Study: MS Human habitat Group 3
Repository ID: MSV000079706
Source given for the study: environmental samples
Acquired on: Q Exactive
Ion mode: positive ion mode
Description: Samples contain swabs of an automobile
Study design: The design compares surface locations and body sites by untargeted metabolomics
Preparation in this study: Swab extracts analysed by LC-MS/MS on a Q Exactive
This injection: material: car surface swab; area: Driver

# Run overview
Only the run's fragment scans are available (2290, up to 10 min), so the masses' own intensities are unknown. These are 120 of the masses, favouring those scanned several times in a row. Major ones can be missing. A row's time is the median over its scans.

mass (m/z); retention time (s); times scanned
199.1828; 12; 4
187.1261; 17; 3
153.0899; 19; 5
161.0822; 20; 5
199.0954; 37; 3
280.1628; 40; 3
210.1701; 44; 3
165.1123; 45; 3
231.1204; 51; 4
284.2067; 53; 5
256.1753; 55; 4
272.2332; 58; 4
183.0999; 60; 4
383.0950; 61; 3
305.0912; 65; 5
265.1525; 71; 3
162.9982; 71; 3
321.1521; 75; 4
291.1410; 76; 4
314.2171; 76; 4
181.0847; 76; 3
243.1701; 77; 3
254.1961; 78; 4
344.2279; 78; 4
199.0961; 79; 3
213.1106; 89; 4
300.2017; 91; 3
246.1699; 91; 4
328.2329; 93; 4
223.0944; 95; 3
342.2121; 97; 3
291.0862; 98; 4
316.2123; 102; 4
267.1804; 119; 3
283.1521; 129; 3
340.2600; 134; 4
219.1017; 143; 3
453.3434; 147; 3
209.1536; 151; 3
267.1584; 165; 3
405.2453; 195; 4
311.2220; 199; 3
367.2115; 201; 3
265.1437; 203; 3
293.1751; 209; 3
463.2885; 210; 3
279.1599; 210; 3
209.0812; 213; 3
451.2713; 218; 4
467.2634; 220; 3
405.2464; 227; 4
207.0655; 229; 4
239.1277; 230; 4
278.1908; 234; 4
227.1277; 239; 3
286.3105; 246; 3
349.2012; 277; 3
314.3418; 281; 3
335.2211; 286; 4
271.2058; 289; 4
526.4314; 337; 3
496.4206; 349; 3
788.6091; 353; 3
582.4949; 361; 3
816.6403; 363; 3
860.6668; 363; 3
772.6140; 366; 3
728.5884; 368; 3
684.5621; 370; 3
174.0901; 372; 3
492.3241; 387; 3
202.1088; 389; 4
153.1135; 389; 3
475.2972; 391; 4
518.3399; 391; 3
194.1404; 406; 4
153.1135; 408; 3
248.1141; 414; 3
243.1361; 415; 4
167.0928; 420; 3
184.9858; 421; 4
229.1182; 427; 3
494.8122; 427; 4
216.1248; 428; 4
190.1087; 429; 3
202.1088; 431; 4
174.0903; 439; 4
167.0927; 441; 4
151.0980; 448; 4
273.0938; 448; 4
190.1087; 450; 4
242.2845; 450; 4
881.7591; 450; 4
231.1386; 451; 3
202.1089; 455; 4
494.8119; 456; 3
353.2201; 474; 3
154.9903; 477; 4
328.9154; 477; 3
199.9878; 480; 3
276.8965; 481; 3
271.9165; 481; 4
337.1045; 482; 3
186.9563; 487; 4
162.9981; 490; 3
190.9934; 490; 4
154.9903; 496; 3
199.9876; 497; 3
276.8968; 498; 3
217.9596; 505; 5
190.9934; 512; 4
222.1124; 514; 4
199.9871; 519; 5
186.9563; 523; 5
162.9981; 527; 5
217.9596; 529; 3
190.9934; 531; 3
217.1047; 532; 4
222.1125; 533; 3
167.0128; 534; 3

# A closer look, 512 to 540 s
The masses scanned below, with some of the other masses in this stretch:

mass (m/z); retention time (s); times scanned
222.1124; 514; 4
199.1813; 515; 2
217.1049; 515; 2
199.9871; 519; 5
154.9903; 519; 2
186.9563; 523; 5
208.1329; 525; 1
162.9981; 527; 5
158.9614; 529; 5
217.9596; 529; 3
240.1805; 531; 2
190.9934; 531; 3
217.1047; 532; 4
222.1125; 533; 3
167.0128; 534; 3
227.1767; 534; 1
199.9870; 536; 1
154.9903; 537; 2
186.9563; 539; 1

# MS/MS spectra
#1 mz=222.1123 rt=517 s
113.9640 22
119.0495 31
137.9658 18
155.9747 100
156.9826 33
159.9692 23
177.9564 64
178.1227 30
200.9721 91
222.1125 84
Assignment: Composition C12H16NO3+; not identified further. A better scan would help confirm this. Some main peaks are unassigned, so the spectrum may be mixed.

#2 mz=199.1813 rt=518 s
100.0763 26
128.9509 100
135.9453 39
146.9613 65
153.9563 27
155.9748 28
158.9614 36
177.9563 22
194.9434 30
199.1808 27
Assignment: Best ion formula, uncertain: C11H23N2O+. This spectrum alone may not be enough to confirm it. Some main peaks are unassigned, so the spectrum may be mixed.

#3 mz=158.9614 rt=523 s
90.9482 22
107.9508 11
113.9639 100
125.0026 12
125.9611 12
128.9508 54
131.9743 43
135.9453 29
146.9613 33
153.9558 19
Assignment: Reads as salt cluster ion.

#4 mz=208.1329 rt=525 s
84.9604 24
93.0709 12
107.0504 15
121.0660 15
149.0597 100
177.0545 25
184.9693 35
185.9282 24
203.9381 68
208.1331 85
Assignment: Best ion formula, uncertain: C12H18NO2+.

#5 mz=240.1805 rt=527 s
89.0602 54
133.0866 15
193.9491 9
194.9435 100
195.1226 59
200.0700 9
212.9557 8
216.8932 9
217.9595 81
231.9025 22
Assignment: Likely formula C10H22O5 ([M+NH4]+, ion C10H26NO5+). Some main peaks are unassigned, so the spectrum may be mixed.

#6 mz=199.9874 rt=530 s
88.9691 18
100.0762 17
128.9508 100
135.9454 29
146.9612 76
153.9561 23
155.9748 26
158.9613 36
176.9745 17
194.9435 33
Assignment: Reads as inorganic or metal-containing ion.

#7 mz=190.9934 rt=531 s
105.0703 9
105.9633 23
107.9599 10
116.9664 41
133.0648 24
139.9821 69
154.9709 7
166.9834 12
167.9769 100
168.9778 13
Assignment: Reads as inorganic or metal-containing ion.

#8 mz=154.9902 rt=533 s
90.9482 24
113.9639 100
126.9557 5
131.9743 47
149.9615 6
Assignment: Reads as inorganic or metal-containing ion.

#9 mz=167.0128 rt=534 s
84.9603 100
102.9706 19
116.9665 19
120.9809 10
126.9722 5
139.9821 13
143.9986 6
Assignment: Reads as inorganic or metal-containing ion.

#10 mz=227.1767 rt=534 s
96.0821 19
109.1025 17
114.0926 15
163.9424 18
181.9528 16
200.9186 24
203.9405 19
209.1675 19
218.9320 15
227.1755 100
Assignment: Best ion formula, uncertain: C12H23N2O2+. This spectrum alone may not be enough to confirm it.

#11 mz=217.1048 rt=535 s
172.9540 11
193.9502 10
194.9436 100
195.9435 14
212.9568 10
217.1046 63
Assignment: Reads as inorganic or metal-containing ion.

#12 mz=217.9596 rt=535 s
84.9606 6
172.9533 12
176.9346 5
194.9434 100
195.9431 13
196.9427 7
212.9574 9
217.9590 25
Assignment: Reads as inorganic or metal-containing ion.

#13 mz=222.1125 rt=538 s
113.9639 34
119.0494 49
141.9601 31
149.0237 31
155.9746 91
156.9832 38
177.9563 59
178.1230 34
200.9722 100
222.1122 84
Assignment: Best ion formula, uncertain: C12H16NO3+. This spectrum alone may not be enough to confirm it. Some main peaks are unassigned, so the spectrum may be mixed.

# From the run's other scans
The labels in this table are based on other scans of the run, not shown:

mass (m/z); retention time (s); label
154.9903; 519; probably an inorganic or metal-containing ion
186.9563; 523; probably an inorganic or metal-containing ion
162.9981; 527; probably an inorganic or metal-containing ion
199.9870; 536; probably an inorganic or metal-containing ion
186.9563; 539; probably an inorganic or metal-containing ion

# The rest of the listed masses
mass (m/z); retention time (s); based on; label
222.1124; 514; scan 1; probably C12H16NO3+ (the spectrum may be mixed)
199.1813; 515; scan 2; tentatively C11H23N2O+ (the spectrum may be mixed)
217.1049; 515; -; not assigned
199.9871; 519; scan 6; probably an inorganic or metal-containing ion
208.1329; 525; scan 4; tentatively C12H18NO2+
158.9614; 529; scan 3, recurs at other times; probably a salt cluster ion (perhaps background, or a peak's tail)
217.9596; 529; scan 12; probably an inorganic or metal-containing ion
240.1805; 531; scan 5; probably C10H22O5 [M+NH4]+ (the spectrum may be mixed)
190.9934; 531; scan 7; probably an inorganic or metal-containing ion
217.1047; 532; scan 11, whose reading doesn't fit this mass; not assigned
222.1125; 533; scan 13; tentatively C12H16NO3+ (the spectrum may be mixed)
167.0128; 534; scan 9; probably an inorganic or metal-containing ion
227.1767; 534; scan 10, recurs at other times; tentatively C12H23N2O2+ (perhaps background, or a peak's tail)
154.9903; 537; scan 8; probably an inorganic or metal-containing ion